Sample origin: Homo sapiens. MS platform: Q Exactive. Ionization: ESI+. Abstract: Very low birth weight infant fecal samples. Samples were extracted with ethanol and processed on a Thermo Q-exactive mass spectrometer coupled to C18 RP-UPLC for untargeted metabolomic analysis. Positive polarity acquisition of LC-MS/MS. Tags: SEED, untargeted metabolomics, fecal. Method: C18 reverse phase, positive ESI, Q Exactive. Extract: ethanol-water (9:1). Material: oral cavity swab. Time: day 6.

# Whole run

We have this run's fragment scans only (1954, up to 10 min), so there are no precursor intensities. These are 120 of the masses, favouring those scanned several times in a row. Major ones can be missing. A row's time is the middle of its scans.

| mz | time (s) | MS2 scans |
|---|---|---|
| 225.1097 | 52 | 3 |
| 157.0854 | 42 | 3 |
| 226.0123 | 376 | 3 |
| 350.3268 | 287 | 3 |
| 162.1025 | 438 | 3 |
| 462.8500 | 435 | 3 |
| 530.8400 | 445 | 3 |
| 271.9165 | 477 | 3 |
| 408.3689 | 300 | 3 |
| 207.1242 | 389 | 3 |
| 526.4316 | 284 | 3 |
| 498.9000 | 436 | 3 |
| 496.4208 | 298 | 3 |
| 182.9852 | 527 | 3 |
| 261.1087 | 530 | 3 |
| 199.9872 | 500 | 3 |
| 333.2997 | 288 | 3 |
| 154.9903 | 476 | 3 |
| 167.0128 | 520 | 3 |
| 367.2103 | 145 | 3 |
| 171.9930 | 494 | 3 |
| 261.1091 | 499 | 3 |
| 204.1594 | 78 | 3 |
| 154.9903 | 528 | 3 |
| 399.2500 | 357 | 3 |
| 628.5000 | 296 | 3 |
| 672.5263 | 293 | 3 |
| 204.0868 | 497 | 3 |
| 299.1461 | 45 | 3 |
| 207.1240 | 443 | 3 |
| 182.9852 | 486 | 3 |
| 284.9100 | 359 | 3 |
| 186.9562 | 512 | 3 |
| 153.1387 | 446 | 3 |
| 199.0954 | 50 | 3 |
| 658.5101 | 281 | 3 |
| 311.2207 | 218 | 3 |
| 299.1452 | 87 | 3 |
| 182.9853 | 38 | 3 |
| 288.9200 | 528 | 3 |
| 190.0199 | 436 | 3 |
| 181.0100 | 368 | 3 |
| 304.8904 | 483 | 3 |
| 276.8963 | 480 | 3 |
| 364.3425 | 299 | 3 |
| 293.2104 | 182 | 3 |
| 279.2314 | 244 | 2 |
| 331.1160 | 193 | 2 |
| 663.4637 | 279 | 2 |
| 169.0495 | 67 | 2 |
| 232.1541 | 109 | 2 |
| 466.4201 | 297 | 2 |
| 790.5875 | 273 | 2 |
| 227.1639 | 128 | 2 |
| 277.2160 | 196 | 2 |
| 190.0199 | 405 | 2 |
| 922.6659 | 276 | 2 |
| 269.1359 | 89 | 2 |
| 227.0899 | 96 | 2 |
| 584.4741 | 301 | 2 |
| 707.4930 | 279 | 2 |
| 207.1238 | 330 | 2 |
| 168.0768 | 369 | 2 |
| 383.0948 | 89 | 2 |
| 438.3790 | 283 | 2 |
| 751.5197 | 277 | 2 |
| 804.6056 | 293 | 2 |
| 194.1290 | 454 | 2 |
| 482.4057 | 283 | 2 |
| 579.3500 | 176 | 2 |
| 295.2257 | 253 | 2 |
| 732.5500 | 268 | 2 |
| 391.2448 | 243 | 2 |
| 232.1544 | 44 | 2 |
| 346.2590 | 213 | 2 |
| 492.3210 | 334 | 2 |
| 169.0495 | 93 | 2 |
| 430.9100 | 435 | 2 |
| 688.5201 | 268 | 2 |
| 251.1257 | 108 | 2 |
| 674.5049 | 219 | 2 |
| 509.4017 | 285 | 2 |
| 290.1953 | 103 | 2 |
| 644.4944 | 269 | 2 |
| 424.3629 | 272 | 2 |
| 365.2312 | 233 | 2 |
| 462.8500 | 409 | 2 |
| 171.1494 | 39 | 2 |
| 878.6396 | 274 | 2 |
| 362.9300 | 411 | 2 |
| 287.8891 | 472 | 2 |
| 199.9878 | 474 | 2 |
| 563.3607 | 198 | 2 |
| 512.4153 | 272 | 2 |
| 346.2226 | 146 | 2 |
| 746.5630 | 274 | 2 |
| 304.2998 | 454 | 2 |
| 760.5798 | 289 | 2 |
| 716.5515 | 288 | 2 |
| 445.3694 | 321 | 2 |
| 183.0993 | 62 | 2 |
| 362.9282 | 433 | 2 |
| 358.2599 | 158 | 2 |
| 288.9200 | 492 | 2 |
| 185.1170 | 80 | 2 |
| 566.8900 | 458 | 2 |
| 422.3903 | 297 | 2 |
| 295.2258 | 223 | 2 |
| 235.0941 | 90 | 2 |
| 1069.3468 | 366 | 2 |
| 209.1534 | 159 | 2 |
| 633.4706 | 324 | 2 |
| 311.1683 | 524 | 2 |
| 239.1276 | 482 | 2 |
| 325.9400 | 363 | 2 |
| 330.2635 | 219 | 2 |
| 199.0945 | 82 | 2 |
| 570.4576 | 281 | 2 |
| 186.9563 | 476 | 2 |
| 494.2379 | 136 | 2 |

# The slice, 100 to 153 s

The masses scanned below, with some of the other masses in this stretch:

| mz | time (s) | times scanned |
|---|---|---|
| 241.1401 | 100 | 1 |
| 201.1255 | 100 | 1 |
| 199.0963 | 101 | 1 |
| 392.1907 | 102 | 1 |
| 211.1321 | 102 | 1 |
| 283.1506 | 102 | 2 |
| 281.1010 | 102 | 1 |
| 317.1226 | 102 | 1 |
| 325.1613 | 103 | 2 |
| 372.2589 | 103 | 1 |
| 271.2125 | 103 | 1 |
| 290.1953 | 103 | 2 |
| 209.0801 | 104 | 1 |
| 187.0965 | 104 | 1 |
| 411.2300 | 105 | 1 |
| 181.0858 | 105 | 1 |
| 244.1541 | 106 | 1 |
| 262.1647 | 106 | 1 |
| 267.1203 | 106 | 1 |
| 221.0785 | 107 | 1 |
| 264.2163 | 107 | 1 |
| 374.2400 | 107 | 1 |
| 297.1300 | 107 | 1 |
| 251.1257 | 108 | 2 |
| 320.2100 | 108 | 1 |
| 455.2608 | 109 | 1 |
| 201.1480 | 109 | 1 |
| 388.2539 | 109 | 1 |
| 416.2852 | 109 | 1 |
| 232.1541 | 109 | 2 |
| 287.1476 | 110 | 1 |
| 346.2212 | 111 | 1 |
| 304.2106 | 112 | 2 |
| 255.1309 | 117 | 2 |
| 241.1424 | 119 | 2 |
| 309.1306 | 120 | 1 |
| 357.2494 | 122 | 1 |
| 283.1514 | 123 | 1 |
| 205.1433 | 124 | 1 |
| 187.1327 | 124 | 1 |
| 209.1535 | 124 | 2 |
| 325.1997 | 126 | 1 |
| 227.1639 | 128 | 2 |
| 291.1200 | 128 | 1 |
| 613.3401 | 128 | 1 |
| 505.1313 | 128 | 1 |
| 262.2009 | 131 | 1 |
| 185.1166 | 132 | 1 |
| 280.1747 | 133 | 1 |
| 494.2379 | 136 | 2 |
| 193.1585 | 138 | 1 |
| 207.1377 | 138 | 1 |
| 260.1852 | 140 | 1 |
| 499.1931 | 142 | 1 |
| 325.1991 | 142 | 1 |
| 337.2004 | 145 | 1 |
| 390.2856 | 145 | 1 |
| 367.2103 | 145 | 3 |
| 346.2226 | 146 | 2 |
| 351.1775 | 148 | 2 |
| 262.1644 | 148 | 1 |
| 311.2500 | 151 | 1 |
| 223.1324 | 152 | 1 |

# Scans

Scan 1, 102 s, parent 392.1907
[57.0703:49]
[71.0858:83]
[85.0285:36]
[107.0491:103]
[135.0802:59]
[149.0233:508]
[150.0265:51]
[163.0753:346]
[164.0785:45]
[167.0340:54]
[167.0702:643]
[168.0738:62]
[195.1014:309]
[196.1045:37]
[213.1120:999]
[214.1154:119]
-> [M+NH4]+ of C17H26O9; a weak lead is Dihydrosyringin, COc1cc(CCCO)cc(OC)c1OC1OC(CO)C(O)C(O)C1O or something close to it. Class: Organooxygen compounds.
Assigned peaks:
  57.0703: C4H9+
  71.0858: C5H11+
  107.0491: C7H7O+
  135.0802: C9H11O+
  149.0233: C8H5O3+
  163.0753: C10H11O2+
  167.0340: C8H7O4+
  167.0702: C9H11O3+
  195.1014: C11H15O3+
  213.1120: C11H17O4+

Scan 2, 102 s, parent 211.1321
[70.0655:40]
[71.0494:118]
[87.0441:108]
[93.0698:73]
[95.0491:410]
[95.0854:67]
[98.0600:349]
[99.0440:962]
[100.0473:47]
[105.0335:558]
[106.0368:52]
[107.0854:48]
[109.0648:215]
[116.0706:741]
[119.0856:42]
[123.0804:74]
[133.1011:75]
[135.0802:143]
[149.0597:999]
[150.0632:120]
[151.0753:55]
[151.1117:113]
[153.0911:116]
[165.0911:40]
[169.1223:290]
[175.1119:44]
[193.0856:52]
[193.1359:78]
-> Ion C12H19O3+, likely [M+H]+ of C12H18O3; structure open.
Assigned peaks:
  71.0494: C4H7O+
  87.0441: C4H7O2+
  93.0698: C7H9+
  95.0491: C6H7O+
  95.0854: C7H11+
  99.0440: C5H7O2+
  105.0335: C7H5O+
  107.0854: C8H11+
  109.0648: C7H9O+
  119.0856: C9H11+ loss of C3H8O3
  123.0804: C8H11O+ loss of C4H8O2
  133.1011: C10H13+ loss of C2H6O3
  135.0802: C9H11O+ loss of C3H8O2
  149.0597: C9H9O2+
  151.0753: C9H11O2+ loss of C3H8O
  151.1117: C10H15O+ loss of C2H4O2
  153.0911: C9H13O2+ loss of C3H6O
  165.0911: C10H13O2+ loss of C2H6O
  169.1223: C10H17O2+ loss of C2H2O
  175.1119: C12H15O+ loss of 2 H2O
Candidates for C12H18O3 [M+H]+, with the chance of each:
  CC(=O)C=CC1C2(C)CC(O)CC1(C)O2 (10%)
  none of these (90%)

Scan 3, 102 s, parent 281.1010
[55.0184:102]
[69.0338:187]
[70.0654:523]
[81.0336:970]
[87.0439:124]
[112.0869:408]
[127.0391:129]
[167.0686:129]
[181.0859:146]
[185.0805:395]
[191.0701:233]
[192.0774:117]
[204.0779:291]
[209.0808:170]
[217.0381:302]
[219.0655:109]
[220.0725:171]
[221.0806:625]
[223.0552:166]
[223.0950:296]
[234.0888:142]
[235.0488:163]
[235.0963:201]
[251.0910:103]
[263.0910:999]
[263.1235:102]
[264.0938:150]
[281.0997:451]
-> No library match. Formula: undetermined. Neutral losses: H2O to 263.0910, CH2O to 251.0910, CH2O2 to 235.0963, C2H4O2 to 221.0806. By mass alone: 87.0439 C4H7O2+, 70.0654 C4H8N+, 55.0184 C3H3O+. Often a marker: 70.0654 (proline immonium); isomers are possible.

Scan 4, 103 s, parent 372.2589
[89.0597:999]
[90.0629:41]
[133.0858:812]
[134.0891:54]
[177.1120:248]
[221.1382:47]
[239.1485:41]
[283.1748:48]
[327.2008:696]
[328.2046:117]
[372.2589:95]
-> Ion C16H38NO8+, likely [M+NH4]+ of C16H34O8; structure open.
Assigned peaks:
  89.0597: C4H9O2+
  133.0858: C6H13O3+
  177.1120: C8H17O4+
  239.1485: C10H23O6+
  283.1748: C12H27O7+ loss of C4H11NO
  327.2008: C14H31O8+ loss of C2H7N
  372.2589: C16H38NO8+ (precursor)

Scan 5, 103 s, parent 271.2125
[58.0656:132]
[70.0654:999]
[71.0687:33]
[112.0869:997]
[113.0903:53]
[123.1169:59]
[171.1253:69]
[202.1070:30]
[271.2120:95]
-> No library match. Candidate ion formulas, none certain: C13H27N4O2+ 0.23. By mass alone: 123.1169 C9H15+, 70.0654 C4H8N+, 58.0656 C3H8N+. Often a marker: 70.0654 (proline immonium); isomers are possible.

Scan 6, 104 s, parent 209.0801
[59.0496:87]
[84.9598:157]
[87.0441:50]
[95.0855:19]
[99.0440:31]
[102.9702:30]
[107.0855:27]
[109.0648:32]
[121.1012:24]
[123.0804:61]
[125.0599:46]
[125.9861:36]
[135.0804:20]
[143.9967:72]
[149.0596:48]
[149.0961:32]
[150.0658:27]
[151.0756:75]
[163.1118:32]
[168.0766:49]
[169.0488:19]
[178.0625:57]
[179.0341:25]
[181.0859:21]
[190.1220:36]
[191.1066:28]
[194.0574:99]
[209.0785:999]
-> Ion formula C9H14NaO4+; adduct and structure open. Another ion of the same compound would help confirm this.

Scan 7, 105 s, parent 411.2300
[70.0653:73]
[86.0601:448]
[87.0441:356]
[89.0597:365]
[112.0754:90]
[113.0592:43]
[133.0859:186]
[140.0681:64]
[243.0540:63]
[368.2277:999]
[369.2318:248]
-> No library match. Formula: undetermined. By mass alone: 89.0597 C4H9O2+, 87.0441 C4H7O2+, 86.0601 C4H8NO+, 70.0653 C4H8N+. Often a marker: 89.0597 (polyethylene glycol unit); isomers are possible.

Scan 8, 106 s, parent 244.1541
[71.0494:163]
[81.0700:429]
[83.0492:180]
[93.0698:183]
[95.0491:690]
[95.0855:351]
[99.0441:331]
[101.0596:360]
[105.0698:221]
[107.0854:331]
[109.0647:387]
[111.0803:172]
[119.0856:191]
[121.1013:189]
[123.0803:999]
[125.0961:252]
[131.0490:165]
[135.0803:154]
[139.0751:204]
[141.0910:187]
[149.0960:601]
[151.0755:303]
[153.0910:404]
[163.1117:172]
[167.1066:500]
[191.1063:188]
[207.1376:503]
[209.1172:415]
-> Ion C12H22NO4+, likely [M+NH4]+ of C12H18O4; structure open.
Assigned peaks:
  71.0494: C4H7O+
  81.0700: C6H9+
  83.0492: C5H7O+
  93.0698: C7H9+
  95.0491: C6H7O+
  95.0855: C7H11+
  99.0441: C5H7O2+
  101.0596: C5H9O2+
  105.0698: C8H9+
  107.0854: C8H11+
  109.0647: C7H9O+
  111.0803: C7H11O+
  119.0856: C9H11+
  121.1013: C9H13+
  123.0803: C8H11O+
  125.0961: C8H13O+
  131.0490: C9H7O+
  135.0803: C9H11O+
  139.0751: C8H11O2+
  141.0910: C8H13O2+
  149.0960: C10H13O+
  151.0755: C9H11O2+
  153.0910: C9H13O2+ loss of C3H9NO2
  163.1117: C11H15O+
  167.1066: C10H15O2+ loss of C2H7NO2
  191.1063: C12H15O2+ loss of 2 H2O + NH3
  209.1172: C12H17O3+ loss of H2O + NH3

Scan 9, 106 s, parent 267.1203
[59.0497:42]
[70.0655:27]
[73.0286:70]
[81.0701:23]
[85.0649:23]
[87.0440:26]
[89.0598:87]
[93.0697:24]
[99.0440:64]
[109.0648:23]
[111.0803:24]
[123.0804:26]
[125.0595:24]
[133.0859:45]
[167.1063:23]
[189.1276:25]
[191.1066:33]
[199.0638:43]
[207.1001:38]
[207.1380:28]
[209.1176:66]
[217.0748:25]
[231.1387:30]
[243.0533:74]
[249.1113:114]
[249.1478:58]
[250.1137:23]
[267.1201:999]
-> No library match. Formula: undetermined. Neutral losses: H2O to 249.1113, C2H4O2 to 207.1001. By mass alone: 93.0697 C7H9+, 89.0598 C4H9O2+, 87.0440 C4H7O2+, 81.0701 C6H9+, 73.0286 C3H5O2+, 70.0655 C4H8N+, 59.0497 C3H7O+. Often a marker: 89.0598 (polyethylene glycol unit), 70.0655 (proline immonium); isomers are possible.

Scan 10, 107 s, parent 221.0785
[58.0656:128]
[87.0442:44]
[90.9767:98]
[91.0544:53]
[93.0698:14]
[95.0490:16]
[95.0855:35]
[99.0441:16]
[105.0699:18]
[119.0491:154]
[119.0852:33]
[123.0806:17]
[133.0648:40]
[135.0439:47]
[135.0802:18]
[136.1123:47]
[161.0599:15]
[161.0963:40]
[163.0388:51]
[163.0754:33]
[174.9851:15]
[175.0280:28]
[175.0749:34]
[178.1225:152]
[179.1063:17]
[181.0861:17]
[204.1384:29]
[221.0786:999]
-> Ion formula probably C10H14NaO4+.

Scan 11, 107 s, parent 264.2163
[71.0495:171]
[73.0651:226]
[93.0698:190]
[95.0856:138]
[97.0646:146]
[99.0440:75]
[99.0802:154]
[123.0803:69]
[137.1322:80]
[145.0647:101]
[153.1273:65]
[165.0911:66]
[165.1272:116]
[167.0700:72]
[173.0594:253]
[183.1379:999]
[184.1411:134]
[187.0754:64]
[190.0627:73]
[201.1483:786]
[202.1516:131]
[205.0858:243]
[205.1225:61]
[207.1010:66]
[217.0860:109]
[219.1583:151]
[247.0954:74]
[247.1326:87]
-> Ion C13H30NO4+, likely [M+NH4]+ of C13H26O4; structure open.
Assigned peaks:
  71.0495: C4H7O+
  73.0651: C4H9O+
  93.0698: C7H9+
  95.0856: C7H11+
  97.0646: C6H9O+
  99.0440: C5H7O2+
  99.0802: C6H11O+
  123.0803: C8H11O+
  137.1322: C10H17+
  153.1273: C10H17O+
  165.1272: C11H17O+
  183.1379: C11H19O2+
  201.1483: C11H21O3+
  219.1583: C11H23O4+ loss of C2H7N

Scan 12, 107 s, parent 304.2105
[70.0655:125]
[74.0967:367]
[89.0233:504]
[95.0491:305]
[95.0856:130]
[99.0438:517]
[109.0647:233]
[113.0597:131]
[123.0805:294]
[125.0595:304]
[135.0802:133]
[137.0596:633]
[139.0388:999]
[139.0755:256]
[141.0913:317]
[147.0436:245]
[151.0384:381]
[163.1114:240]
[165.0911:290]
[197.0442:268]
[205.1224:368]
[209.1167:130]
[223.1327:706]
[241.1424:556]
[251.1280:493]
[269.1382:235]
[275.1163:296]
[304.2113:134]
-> Ion formula probably C15H30NO5+. Another ion of the same compound would help confirm this.
Assigned peaks:
  70.0655: C4H8N+
  74.0967: C4H12N+
  89.0233: C3H5O3+
  95.0491: C6H7O+
  95.0856: C7H11+
  99.0438: C5H7O2+
  109.0647: C7H9O+
  113.0597: C6H9O2+
  123.0805: C8H11O+
  125.0595: C7H9O2+
  135.0802: C9H11O+
  137.0596: C8H9O2+
  139.0388: C7H7O3+
  139.0755: C8H11O2+
  141.0913: C8H13O2+
  147.0436: C9H7O2+
  151.0384: C8H7O3+
  163.1114: C11H15O+
  165.0911: C10H13O2+
  205.1224: C13H17O2+
  209.1167: C12H17O3+
  223.1327: C13H19O3+
  241.1424: C13H21O4+
  304.2113: C15H30NO5+ (precursor)

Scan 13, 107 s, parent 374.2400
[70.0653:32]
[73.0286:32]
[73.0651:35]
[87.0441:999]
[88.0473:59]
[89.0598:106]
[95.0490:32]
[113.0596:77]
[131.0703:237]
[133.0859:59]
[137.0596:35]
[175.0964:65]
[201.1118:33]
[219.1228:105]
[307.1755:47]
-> Ion formula probably C15H36NO9+.
Assigned peaks:
  87.0441: C4H7O2+
  89.0598: C4H9O2+
  113.0596: C6H9O2+
  131.0703: C6H11O3+
  133.0859: C6H13O3+
  175.0964: C8H15O4+
  307.1755: C14H27O7+
Candidates for C15H32O9 [M+NH4]+, with the chance of each:
  COC(O)COCCOCCOCCOCCOCCOCCO (41%)
  none of these (59%)

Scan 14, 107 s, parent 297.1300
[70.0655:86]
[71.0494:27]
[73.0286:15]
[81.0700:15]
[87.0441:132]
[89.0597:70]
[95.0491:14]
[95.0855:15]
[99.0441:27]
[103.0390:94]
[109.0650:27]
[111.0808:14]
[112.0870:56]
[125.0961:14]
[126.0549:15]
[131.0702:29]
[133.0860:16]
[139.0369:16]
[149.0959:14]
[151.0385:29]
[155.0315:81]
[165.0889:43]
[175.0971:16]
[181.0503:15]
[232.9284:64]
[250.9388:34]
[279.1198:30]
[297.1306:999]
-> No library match. Formula: undetermined. Neutral losses: H2O to 279.1198, C5H8O4 to 165.0889. By mass alone: 103.0390 C4H7O3+, 95.0855 C7H11+, 89.0597 C4H9O2+, 87.0441 C4H7O2+, 81.0700 C6H9+, 73.0286 C3H5O2+, 70.0655 C4H8N+. Often a marker: 89.0597 (polyethylene glycol unit), 70.0655 (proline immonium); isomers are possible.

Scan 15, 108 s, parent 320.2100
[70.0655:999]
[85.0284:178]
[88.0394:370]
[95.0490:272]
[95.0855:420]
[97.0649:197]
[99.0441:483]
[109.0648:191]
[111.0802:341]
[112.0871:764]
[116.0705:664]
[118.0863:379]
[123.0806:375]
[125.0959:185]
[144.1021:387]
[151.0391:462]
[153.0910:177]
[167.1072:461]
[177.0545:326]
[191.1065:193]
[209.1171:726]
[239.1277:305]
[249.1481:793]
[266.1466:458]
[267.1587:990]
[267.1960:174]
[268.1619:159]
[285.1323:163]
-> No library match. Formula: undetermined. By mass alone: 118.0863 C5H12NO2+, 116.0705 C5H10NO2+, 95.0855 C7H11+, 88.0394 C3H6NO2+, 85.0284 C4H5O2+, 70.0655 C4H8N+. Often a marker: 70.0655 (proline immonium); isomers are possible.

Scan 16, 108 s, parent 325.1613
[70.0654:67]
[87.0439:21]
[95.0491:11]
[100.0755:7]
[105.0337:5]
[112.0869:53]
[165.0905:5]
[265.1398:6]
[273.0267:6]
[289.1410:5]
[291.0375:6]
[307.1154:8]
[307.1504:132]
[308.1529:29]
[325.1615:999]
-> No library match. Formula: undetermined. Neutral losses: H2O to 307.1504. By mass alone: 87.0439 C4H7O2+, 70.0654 C4H8N+. Often a marker: 70.0654 (proline immonium); isomers are possible.

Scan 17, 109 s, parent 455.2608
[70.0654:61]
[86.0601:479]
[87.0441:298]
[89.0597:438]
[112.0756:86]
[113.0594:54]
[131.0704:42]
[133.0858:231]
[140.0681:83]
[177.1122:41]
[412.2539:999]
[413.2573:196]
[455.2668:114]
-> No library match. Formula: undetermined. Neutral losses: HNCO to 412.2539. By mass alone: 89.0597 C4H9O2+, 87.0441 C4H7O2+, 86.0601 C4H8NO+, 70.0654 C4H8N+. Often a marker: 89.0597 (polyethylene glycol unit); isomers are possible.

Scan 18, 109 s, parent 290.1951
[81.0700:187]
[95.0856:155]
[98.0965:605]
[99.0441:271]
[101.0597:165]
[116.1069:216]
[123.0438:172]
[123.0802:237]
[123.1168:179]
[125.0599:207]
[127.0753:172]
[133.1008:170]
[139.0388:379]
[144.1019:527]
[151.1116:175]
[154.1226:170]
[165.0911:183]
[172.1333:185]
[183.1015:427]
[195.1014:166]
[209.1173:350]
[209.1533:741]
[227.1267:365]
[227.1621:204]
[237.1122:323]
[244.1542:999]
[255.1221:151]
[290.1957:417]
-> Ion formula probably C14H28NO5+. A better scan would help confirm this.
Assigned peaks:
  81.0700: C6H9+
  95.0856: C7H11+
  98.0965: C6H12N+
  99.0441: C5H7O2+
  101.0597: C5H9O2+
  116.1069: C6H14NO+
  123.0438: C7H7O2+
  123.0802: C8H11O+
  123.1168: C9H15+
  125.0599: C7H9O2+
  127.0753: C7H11O2+
  133.1008: C10H13+
  139.0388: C7H7O3+
  144.1019: C7H14NO2+
  151.1116: C10H15O+
  154.1226: C9H16NO+
  172.1333: C9H18NO2+
  195.1014: C11H15O3+
  209.1173: C12H17O3+
  209.1533: C13H21O2+
  227.1267: C12H19O4+
  244.1542: C12H22NO4+ loss of C2H6O
  290.1957: C14H28NO5+ (precursor)

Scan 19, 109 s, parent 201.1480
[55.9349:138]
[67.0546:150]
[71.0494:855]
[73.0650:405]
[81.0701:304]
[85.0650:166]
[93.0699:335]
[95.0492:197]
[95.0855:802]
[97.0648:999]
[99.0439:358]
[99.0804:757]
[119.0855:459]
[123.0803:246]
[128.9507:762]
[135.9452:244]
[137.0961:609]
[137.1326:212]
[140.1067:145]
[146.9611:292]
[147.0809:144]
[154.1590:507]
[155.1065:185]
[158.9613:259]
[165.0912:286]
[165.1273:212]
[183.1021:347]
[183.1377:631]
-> Ion C11H21O3+, likely [M+H]+ of C11H20O3; structure open.
Assigned peaks:
  67.0546: C5H7+
  71.0494: C4H7O+
  73.0650: C4H9O+
  81.0701: C6H9+
  85.0650: C5H9O+
  93.0699: C7H9+
  95.0492: C6H7O+
  95.0855: C7H11+
  97.0648: C6H9O+
  99.0439: C5H7O2+
  99.0804: C6H11O+
  119.0855: C9H11+
  123.0803: C8H11O+
  137.0961: C9H13O+
  137.1326: C10H17+ loss of CH2O2 + H2O
  155.1065: C9H15O2+ loss of C2H6O
  165.1273: C11H17O+ loss of 2 H2O
  183.1377: C11H19O2+ loss of H2O

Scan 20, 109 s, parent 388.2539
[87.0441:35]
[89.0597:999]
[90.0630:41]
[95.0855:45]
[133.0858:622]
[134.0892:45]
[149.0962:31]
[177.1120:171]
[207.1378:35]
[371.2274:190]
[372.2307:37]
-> Likely Octaethylene glycol, OCCOCCOCCOCCOCCOCCOCCOCCO (C16H34O9, [M+NH4]+). Class: Organooxygen compounds.
Assigned peaks:
  89.0597: C4H9O2+ (*CCOCCO)
  95.0855: C7H11+
  133.0858: C6H13O3+ (*CCOCCOCCO)
  177.1120: C8H17O4+ (*CCOCCOCCOCCO)
  371.2274: C16H35O9+ loss of NH3
Candidates for C16H34O9 [M+NH4]+, with the chance of each:
  Octaethylene glycol, OCCOCCOCCOCCOCCOCCOCCOCCO (89%)
  none of these (11%)

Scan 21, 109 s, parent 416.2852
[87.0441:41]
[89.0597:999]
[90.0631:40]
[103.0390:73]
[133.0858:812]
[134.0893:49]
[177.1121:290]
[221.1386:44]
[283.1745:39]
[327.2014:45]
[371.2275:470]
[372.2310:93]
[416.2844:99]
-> Ion C18H42NO9+, likely [M+NH4]+ of C18H38O9; structure open. Class: Organooxygen compounds.
Assigned peaks:
  87.0441: C4H7O2+
  89.0597: C4H9O2+
  103.0390: C4H7O3+
  133.0858: C6H13O3+
  177.1121: C8H17O4+
  221.1386: C10H21O5+
  327.2014: C14H31O8+ loss of C4H11NO
  371.2275: C16H35O9+ loss of C2H7N
  416.2844: C18H42NO9+ (precursor)
Candidates for C18H38O9 [M+NH4]+, with the chance of each:
  3,6,9,12,15,18,21,24-octaoxahexacosan-1-ol, CCOCCOCCOCCOCCOCCOCCOCCOCCO (41%)
  none of these (59%)

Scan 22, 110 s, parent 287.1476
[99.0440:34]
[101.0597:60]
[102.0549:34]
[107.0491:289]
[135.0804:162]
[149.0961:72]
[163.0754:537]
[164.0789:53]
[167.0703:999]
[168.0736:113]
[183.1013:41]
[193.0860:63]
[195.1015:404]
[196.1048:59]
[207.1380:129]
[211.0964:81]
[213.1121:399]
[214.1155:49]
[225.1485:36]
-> Ion C14H23O6+, likely [M+H]+ of C14H22O6; structure open.
Assigned peaks:
  101.0597: C5H9O2+
  107.0491: C7H7O+
  135.0804: C9H11O+
  149.0961: C10H13O+
  167.0703: C9H11O3+
  183.1013: C10H15O3+
  193.0860: C11H13O3+
  195.1015: C11H15O3+ loss of C3H8O3
  207.1380: C13H19O2+ loss of CH4O4
  211.0964: C11H15O4+ loss of C3H8O2
  213.1121: C11H17O4+ loss of C3H6O2
Candidates for C14H22O6 [M+H]+, with the chance of each:
  COc1cc(CCCO)cc(OC)c1OC(CO)CO (14%)
  none of these (86%)

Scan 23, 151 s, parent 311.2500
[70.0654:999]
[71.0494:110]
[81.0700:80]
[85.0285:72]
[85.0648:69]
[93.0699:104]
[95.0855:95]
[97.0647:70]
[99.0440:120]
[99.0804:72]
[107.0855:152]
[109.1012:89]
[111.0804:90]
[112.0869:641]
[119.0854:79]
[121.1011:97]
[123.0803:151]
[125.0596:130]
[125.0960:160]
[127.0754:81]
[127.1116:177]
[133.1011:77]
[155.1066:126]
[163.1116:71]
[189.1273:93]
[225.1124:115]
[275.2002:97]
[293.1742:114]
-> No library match. Formula: undetermined. By mass alone: 133.1011 C10H13+, 121.1011 C9H13+, 119.0854 C9H11+, 109.1012 C8H13+, 107.0855 C8H11+, 95.0855 C7H11+, 93.0699 C7H9+, 85.0285 C4H5O2+, 81.0700 C6H9+, 70.0654 C4H8N+. Often a marker: 70.0654 (proline immonium); isomers are possible.

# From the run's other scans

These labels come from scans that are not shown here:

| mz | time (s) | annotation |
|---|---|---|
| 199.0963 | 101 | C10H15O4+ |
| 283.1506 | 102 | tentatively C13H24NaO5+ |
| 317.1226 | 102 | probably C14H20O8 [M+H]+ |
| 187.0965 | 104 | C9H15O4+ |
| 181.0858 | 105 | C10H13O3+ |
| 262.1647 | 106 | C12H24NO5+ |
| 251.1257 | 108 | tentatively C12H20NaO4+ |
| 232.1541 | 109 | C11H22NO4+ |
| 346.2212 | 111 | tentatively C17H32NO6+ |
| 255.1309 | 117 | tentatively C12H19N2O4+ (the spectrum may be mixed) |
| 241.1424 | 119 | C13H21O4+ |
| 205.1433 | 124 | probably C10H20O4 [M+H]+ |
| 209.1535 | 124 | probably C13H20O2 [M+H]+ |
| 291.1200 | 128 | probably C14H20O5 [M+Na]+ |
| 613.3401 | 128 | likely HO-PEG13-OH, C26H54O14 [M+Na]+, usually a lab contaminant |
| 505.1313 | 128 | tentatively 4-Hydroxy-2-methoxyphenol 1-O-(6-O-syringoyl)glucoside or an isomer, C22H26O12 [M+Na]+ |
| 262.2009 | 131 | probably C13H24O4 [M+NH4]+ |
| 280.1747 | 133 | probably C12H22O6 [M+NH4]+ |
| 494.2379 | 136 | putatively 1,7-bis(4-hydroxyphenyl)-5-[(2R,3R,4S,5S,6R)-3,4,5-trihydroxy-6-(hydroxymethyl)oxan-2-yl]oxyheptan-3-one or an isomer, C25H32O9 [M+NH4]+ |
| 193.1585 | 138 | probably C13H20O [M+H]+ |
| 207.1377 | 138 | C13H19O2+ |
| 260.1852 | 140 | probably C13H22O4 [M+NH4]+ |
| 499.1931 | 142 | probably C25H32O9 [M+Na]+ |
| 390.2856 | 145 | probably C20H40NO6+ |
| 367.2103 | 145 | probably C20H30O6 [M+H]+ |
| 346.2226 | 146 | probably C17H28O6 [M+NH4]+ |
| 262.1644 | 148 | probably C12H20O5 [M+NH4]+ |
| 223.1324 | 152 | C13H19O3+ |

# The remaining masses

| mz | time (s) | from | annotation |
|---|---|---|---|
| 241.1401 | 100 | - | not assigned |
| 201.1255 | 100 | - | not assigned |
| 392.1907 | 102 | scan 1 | tentatively Dihydrosyringin or an isomer, C17H26O9 [M+NH4]+ |
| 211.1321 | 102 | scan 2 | probably C12H18O3 [M+H]+ |
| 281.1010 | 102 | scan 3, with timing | probably [M+H-2H2O]+ of the molecule that gives 317.1226 (C14H20O8) |
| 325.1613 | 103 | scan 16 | not assigned |
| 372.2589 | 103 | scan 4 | probably C16H34O8 [M+NH4]+, in a PEG-type series, so probably a contaminant |
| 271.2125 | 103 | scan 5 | not assigned |
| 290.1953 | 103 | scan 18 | tentatively C14H28NO5+ |
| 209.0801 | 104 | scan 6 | probably C9H14NaO4+ |
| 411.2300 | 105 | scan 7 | not assigned |
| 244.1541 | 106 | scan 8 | probably C12H18O4 [M+NH4]+ |
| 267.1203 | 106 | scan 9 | not assigned |
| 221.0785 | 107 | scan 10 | tentatively C10H14NaO4+ |
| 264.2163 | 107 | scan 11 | probably C13H26O4 [M+NH4]+ |
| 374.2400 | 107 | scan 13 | tentatively C15H36NO9+ |
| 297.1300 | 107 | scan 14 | not assigned |
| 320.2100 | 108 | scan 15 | not assigned |
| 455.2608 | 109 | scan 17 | not assigned |
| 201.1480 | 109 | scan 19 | probably C11H20O3 [M+H]+ |
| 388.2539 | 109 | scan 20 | likely Octaethylene glycol, C16H34O9 [M+NH4]+, usually a lab contaminant |
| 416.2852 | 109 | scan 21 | probably C18H38O9 [M+NH4]+, in a PEG-type series, so probably a contaminant |
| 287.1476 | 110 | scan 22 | probably C14H22O6 [M+H]+ |
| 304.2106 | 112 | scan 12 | tentatively C15H30NO5+ |
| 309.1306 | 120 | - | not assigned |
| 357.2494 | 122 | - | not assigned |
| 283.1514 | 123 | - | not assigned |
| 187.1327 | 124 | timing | probably [M+H-H2O]+ of the molecule that gives 205.1433 (C10H20O4) |
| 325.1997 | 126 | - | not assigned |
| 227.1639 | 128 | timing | probably [M+H-H2O]+ of the molecule that gives 262.2009 (C13H24O4) |
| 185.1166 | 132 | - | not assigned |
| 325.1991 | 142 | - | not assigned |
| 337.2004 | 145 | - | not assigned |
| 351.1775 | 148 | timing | probably [M+Na]+ of the molecule that gives 346.2226 (C17H28O6) |
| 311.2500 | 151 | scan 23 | not assigned |

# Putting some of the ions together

- At 102 s, 2 masses probably come from one molecule, C14H20O8: 317.1226 [M+H]+ and 281.1010 [M+H-2H2O]+.
- At 124 s, 2 masses probably come from one molecule, C10H20O4: 205.1433 [M+H]+ and 187.1327 [M+H-H2O]+.
- At 131 s, 2 masses probably come from one molecule, C13H24O4: 262.2009 [M+NH4]+ and 227.1639 [M+H-H2O]+.
- At 146 s, 2 masses probably come from one molecule, C17H28O6: 346.2226 [M+NH4]+ and 351.1775 [M+Na]+.